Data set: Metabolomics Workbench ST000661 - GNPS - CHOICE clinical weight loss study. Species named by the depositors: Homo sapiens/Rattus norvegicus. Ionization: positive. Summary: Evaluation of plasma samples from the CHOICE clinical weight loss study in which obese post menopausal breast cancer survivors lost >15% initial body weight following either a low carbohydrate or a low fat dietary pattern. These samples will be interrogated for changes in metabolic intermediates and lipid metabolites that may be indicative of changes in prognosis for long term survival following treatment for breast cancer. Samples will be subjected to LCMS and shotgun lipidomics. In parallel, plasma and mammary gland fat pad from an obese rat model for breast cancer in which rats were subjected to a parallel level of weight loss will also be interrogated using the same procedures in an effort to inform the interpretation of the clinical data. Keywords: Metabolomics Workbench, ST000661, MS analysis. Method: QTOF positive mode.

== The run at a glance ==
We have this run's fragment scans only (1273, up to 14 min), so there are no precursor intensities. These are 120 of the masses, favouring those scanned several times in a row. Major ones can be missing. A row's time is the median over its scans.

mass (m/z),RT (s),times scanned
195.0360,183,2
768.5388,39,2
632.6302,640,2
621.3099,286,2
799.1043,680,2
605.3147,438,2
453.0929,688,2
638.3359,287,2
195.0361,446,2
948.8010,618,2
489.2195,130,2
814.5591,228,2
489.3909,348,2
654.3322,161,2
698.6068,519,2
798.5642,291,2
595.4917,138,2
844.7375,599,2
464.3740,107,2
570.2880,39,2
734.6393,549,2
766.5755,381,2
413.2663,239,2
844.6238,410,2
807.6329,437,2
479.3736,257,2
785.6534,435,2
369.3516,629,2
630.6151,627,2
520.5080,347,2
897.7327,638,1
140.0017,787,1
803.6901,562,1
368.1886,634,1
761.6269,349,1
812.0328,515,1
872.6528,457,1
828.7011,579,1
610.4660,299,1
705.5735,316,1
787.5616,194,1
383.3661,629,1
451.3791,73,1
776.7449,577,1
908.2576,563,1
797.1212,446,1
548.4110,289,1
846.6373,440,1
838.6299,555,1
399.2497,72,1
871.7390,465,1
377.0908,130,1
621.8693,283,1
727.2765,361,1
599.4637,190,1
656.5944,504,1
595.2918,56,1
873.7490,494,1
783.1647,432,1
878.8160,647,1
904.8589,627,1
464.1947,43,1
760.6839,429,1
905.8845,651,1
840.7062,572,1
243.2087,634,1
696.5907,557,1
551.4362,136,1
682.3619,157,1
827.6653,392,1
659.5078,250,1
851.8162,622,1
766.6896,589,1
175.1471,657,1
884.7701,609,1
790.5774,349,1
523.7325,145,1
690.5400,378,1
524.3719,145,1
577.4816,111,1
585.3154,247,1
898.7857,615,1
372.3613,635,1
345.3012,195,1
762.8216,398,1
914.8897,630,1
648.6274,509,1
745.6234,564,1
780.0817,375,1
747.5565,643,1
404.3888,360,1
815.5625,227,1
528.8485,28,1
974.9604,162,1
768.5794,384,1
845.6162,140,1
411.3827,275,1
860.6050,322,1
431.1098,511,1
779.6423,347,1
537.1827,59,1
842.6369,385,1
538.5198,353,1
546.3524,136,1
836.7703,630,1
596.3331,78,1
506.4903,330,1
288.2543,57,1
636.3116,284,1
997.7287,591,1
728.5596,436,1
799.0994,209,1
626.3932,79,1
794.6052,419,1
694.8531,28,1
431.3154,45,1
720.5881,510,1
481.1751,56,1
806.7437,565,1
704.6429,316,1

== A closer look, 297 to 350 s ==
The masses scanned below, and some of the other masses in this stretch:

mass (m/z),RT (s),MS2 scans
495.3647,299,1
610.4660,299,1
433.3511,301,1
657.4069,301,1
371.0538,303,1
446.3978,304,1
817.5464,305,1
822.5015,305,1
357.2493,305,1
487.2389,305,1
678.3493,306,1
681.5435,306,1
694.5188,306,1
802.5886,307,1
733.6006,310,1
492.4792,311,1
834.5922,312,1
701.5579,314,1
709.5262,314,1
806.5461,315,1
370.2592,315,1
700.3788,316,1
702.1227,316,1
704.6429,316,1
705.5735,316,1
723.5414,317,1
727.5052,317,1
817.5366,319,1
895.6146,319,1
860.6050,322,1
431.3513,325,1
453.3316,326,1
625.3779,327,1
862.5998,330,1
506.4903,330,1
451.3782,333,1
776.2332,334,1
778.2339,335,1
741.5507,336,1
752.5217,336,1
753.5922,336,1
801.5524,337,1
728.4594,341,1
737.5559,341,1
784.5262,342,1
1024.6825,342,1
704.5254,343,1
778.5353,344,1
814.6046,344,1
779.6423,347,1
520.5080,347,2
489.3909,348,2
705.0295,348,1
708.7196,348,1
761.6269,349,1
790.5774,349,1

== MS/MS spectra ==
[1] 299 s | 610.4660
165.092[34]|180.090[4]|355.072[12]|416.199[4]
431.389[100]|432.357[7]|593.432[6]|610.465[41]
Tentatively Cc1c(C)c2c(c(C)c1OC1OC(CO)C(O)C(O)C1O)CCC(C)(CCCC(C)CCCC(C)CCCC(C)C)O2 or a related isomer (C35H60O7, [M+NH4]+). Likely class: Prenol lipids.
Peaks:
  m/z 610.465 C35H64NO7+ precursor
  m/z 431.389 C29H51O2+ (loss of C6H13NO5)
  m/z 165.092 C10H13O2+

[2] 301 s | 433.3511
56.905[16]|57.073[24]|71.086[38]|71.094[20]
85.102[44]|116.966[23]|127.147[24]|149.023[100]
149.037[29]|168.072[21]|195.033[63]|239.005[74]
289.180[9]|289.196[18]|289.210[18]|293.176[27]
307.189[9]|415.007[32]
Low-mass fragments fit 85.102 C6H13+, 71.086 C5H11+.

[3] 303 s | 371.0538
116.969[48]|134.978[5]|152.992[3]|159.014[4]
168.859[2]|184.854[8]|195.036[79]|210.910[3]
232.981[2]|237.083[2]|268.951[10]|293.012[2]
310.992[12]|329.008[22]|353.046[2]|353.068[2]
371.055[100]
Reads as metal adduct ion.

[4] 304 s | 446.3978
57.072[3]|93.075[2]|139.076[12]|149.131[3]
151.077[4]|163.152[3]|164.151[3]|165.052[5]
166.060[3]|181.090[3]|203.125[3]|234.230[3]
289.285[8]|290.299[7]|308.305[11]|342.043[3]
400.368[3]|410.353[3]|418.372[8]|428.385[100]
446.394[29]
Best ion formula, uncertain: C29H52NO2+. This scan alone may not settle the call.

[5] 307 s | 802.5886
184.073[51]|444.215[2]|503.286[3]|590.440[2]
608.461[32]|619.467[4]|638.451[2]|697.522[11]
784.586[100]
Best ion formula, uncertain: C44H83NO9P+. What was isolated is the M+2 isotope of that ion.

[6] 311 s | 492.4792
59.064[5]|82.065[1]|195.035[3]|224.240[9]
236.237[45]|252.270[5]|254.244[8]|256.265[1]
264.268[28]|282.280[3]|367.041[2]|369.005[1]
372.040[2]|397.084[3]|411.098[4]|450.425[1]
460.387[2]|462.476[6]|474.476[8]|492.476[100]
The ion is best explained as C32H62NO2+.
Peaks:
  m/z 492.476 C32H62NO2+ precursor
  m/z 282.280 C18H36NO+
  m/z 264.268 C18H34N+
  m/z 236.237 C16H30N+

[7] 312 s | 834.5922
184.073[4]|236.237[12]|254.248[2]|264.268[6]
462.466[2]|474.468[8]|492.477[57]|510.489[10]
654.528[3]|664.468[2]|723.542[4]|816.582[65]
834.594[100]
Tentatively the lipid Hex2Cer 32:1;O2 (C44H83NO13, [M+H]+).
Peaks:
  m/z 834.594 C44H84NO13+ precursor
  m/z 816.582 C44H82NO12+ (loss of H2O)
  m/z 723.542 C42H75O9+
  m/z 654.528 C38H72NO7+ (loss of C6H12O6)
  m/z 510.489 C32H64NO3+
  m/z 492.477 C32H62NO2+
  m/z 474.468 C32H60NO+
  m/z 264.268 C18H34N+
  m/z 236.237 C16H30N+

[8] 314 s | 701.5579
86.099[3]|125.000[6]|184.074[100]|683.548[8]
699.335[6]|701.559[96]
Level 3: SM 34:2;O2 | C39H77N2O6P | [M+H]+.
Peaks:
  m/z 701.559 C39H78N2O6P+ precursor
  m/z 683.548 C39H76N2O5P+ (loss of H2O)
  m/z 184.074 C5H15NO4P+
  m/z 125.000 C2H6O4P+

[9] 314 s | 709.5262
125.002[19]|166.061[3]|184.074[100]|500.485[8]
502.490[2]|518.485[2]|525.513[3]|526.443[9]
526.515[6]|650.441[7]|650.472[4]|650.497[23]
Probably SM 35:5;O2, C40H73N2O6P, as [M+H]+.
Peaks:
  m/z 526.443 C38H56N+
  m/z 500.485 C34H62NO+
  m/z 184.074 C5H15NO4P+

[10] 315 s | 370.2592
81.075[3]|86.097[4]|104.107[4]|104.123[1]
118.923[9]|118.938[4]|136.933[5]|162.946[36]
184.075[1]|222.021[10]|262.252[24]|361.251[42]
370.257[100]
Best ion formula, uncertain: C20H36NO5+. This spectrum alone may not be enough to confirm it.

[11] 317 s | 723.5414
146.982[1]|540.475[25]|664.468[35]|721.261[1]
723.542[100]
Elutes with scan 8, and together they fit one molecule, C39H77N2O6P, as [M+H]+ there and [M+Na]+ here. Tentatively the lipid SM 34:2;O2 (C39H77N2O6P, [M+Na]+).
Peaks:
  m/z 723.542 C39H77N2NaO6P+ precursor
  m/z 664.468 C36H68NNaO6P+ (loss of C3H9N)

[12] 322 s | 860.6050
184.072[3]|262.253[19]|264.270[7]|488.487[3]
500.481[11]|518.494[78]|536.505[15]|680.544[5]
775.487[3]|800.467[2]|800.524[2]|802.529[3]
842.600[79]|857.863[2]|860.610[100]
Tentatively the lipid Hex2Cer 34:2;O2 (C46H85NO13, [M+H]+).
Peaks:
  m/z 860.610 C46H86NO13+ precursor
  m/z 842.600 C46H84NO12+ (loss of H2O)
  m/z 802.529 C42H76NO13+ (loss of C4H10)
  m/z 536.505 C34H66NO3+
  m/z 518.494 C34H64NO2+
  m/z 500.481 C34H62NO+
  m/z 264.270 C18H34N+
  m/z 262.253 C18H32N+

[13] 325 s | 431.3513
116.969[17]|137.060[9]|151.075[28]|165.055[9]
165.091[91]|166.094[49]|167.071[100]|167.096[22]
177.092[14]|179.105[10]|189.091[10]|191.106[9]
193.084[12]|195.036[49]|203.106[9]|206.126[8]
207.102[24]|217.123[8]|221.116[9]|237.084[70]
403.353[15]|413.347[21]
C28H47O3+; most likely C28H46O3 as [M+H]+. No structure assigned. This scan alone may not settle the call.
Peaks:
  m/z 221.116 C13H17O3+
  m/z 217.123 C14H17O2+
  m/z 207.102 C12H15O3+
  m/z 203.106 C13H15O2+
  m/z 191.106 C12H15O2+
  m/z 189.091 C12H13O2+
  m/z 177.092 C11H13O2+
  m/z 167.071 C9H11O3+
  m/z 165.091 C10H13O2+
  m/z 165.055 C9H9O3+
  m/z 151.075 C9H11O2+
  m/z 137.060 C8H9O2+
Chance of each structure for C28H46O3 [M+H]+:
  CC(=CCC1=C(O)C(C)=C(C)C(=O)C1=O)CCCC(C)CCCC(C)CCCC(C)C (0.23)
  CC1=C(C)C2=C(CCC(C)(CCCC(C)CCCC(C)CCCC(C)C)O2)C(=O)C1=O (0.17)
  2-hexadecyl-2,7,8-trimethyl-3,4-dihydrochromene-5,6-dione, CCCCCCCCCCCCCCCCC1(C)CCC2=C(O1)C(C)=C(C)C(=O)C2=O (0.03)
  none of these (0.57)

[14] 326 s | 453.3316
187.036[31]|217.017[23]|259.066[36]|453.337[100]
Appears at about the same time as scan 13, and the two masses fit one molecule, C28H46O3, as [M+H]+ there and [M+Na]+ here. The ion is then C28H46NaO3+.

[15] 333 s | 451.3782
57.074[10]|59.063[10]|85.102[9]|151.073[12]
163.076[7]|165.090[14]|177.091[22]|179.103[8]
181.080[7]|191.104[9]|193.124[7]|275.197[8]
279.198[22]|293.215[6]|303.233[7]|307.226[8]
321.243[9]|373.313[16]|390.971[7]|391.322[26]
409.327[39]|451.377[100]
Best ion formula, uncertain: C28H51O4+. This scan alone may not settle the call.

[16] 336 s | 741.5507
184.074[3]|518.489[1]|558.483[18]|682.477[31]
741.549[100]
C39H79N2NaO7P+; most likely C39H79N2O7P as [M+Na]+. No structure assigned. Likely class: Sphingolipids.
Peaks:
  m/z 741.549 C39H79N2NaO7P+ precursor
  m/z 682.477 C36H70NNaO7P+ (loss of C3H9N)
  m/z 518.489 C32H65NNaO2+

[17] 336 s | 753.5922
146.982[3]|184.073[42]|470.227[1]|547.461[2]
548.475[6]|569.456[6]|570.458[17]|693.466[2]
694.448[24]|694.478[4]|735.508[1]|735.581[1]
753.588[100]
C43H82N2O6P+; most likely C43H81N2O6P as [M+H]+. No structure assigned.

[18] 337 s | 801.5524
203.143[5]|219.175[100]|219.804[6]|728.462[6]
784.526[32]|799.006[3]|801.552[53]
[M+NH4]+ of C48H69N3O6; best candidate, uncertain: Irganox 3114, CC(C)(C)c1cc(Cn2c(=O)n(Cc3cc(C(C)(C)C)c(O)c(C(C)(C)C)c3)c(=O)n(Cc3cc(C(C)(C)C)c(O)c(C(C)(C)C)c3)c2=O)cc(C(C)(C)C)c1O. Likely class: Benzene and substituted derivatives.
Peaks:
  m/z 801.552 C48H73N4O6+ precursor
  m/z 784.526 C48H70N3O6+ (loss of NH3)
  m/z 728.462 C44H62N3O6+ (loss of C4H11N)
  m/z 219.175 C15H23O+
  m/z 203.143 C14H19O+
Chance of each structure for C48H69N3O6 [M+NH4]+:
  Irganox 3114, CC(C)(C)c1cc(Cn2c(=O)n(Cc3cc(C(C)(C)C)c(O)c(C(C)(C)C)c3)c(=O)n(Cc3cc(C(C)(C)C)c(O)c(C(C)(C)C)c3)c2=O)cc(C(C)(C)C)c1O (0.66)
  none of these (0.34)

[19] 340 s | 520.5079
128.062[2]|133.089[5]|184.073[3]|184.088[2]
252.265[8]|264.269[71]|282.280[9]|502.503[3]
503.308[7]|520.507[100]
Level 3: Cer 18:1;O2/16:0 | C34H67NO3 | [M+H-H2O]+.
Peaks:
  m/z 520.507 C34H66NO2+ precursor
  m/z 282.280 C18H36NO+
  m/z 264.269 C18H34N+

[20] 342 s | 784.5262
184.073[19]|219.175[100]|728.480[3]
Appears at about the same time as scan 18, and together they fit one molecule, C48H69N3O6, as [M+NH4]+ there and [M+H]+ here. [M+H]+ of C48H69N3O6; best candidate, uncertain: Irganox 3114, CC(C)(C)c1cc(Cn2c(=O)n(Cc3cc(C(C)(C)C)c(O)c(C(C)(C)C)c3)c(=O)n(Cc3cc(C(C)(C)C)c(O)c(C(C)(C)C)c3)c2=O)cc(C(C)(C)C)c1O. Likely class: Benzene and substituted derivatives.
Peaks:
  m/z 219.175 C15H23O+
Chance of each structure for C48H69N3O6 [M+H]+:
  Irganox 3114, CC(C)(C)c1cc(Cn2c(=O)n(Cc3cc(C(C)(C)C)c(O)c(C(C)(C)C)c3)c(=O)n(Cc3cc(C(C)(C)C)c(O)c(C(C)(C)C)c3)c2=O)cc(C(C)(C)C)c1O (0.60)
  CC(C)(C)c1cc(Cn2c(=O)n(Cc3cc(C(C)(C)C)c(O)c(C(C)(C)C)c3)c(=O)n(Cc3ccc(C(C)(C)C)c(O)c3C(C)(C)C)c2=O)cc(C(C)(C)C)c1O (0.03)
  none of these (0.37)

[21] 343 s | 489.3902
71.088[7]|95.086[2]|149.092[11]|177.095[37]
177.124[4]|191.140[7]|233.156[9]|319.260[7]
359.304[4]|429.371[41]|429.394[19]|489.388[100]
Mass differences fit C2H4O2 to 429.371. Low-mass fragments fit 149.092 C5H13N2O3+.

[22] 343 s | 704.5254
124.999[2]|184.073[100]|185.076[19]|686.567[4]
Lipid: PC 30:1 (C38H74NO8P, [M+H]+).
Peaks:
  m/z 184.073 C5H15NO4P+

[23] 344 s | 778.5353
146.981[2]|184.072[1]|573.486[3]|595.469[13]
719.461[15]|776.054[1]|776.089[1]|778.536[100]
Best ion formula, uncertain: C42H78NNaO8P+. Likely class: Glycerophospholipids.
Peaks:
  m/z 778.536 C42H78NNaO8P+ precursor
  m/z 719.461 C39H69NaO8P+ (loss of C3H9N)

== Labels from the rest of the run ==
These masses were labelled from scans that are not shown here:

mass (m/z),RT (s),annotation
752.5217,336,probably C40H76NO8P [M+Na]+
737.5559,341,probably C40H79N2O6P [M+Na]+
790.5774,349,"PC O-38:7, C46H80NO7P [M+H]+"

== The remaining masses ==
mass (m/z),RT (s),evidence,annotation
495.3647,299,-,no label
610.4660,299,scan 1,"tentatively Cc1c(C)c2c(c(C)c1OC1OC(CO)C(O)C(O)C1O)CCC(C)(CCCC(C)CCCC(C)CCCC(C)C)O2 or an isomer, C35H60O7 [M+NH4]+"
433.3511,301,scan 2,no label
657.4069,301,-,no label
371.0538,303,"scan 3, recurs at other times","probably a metal adduct ion (perhaps background, or a peak's tail)"
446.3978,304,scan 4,tentatively C29H52NO2+
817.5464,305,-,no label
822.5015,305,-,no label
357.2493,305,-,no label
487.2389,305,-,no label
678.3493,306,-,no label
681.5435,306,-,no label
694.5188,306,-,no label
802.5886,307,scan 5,perhaps an isotope peak of C44H83NO9P+
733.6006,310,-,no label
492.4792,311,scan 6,C32H62NO2+
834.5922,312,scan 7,"tentatively Hex2Cer 32:1;O2, C44H83NO13 [M+H]+"
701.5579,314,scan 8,"SM 34:2;O2, C39H77N2O6P [M+H]+"
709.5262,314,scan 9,"likely SM 35:5;O2, C40H73N2O6P [M+H]+"
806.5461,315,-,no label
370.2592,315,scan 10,tentatively C20H36NO5+
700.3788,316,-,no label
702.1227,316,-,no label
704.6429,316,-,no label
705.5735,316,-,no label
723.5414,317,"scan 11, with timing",probably [M+Na]+ of the molecule that gives 701.5579 (SM 34:2;O2)
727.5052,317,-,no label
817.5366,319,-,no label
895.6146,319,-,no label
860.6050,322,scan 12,"tentatively Hex2Cer 34:2;O2, C46H85NO13 [M+H]+"
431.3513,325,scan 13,probably C28H46O3 [M+H]+
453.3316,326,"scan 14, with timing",probably [M+Na]+ of the molecule that gives 431.3513 (C28H46O3)
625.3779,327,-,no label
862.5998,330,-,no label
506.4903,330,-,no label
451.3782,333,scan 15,tentatively C28H51O4+
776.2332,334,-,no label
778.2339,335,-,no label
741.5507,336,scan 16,probably C39H79N2O7P [M+Na]+
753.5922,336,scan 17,probably C43H81N2O6P [M+H]+
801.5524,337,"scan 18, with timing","probably [M+NH4]+ of the molecule that gives 784.5262 (tentatively Irganox 3114), usually a lab contaminant"
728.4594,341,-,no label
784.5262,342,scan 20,"tentatively Irganox 3114, C48H69N3O6 [M+H]+, usually a lab contaminant"
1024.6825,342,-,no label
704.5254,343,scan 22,"PC 30:1, C38H74NO8P [M+H]+"
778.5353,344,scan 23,tentatively C42H78NNaO8P+
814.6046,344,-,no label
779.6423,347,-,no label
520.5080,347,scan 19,"Cer 18:1;O2/16:0, C34H67NO3 [M+H-H2O]+"
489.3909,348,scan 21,no label
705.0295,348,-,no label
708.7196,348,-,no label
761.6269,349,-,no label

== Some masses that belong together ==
- At 314 s, 2 masses probably come from one molecule, SM 34:2;O2 (C39H77N2O6P): 701.5579 [M+H]+ and 723.5414 [M+Na]+.
- At 325 s, 2 masses probably come from one molecule, C28H46O3: 431.3513 [M+H]+ and 453.3316 [M+Na]+.
- At 342 s, 2 masses probably come from one molecule, tentatively Irganox 3114 (C48H69N3O6), usually a lab contaminant: 784.5262 [M+H]+ and 801.5524 [M+NH4]+.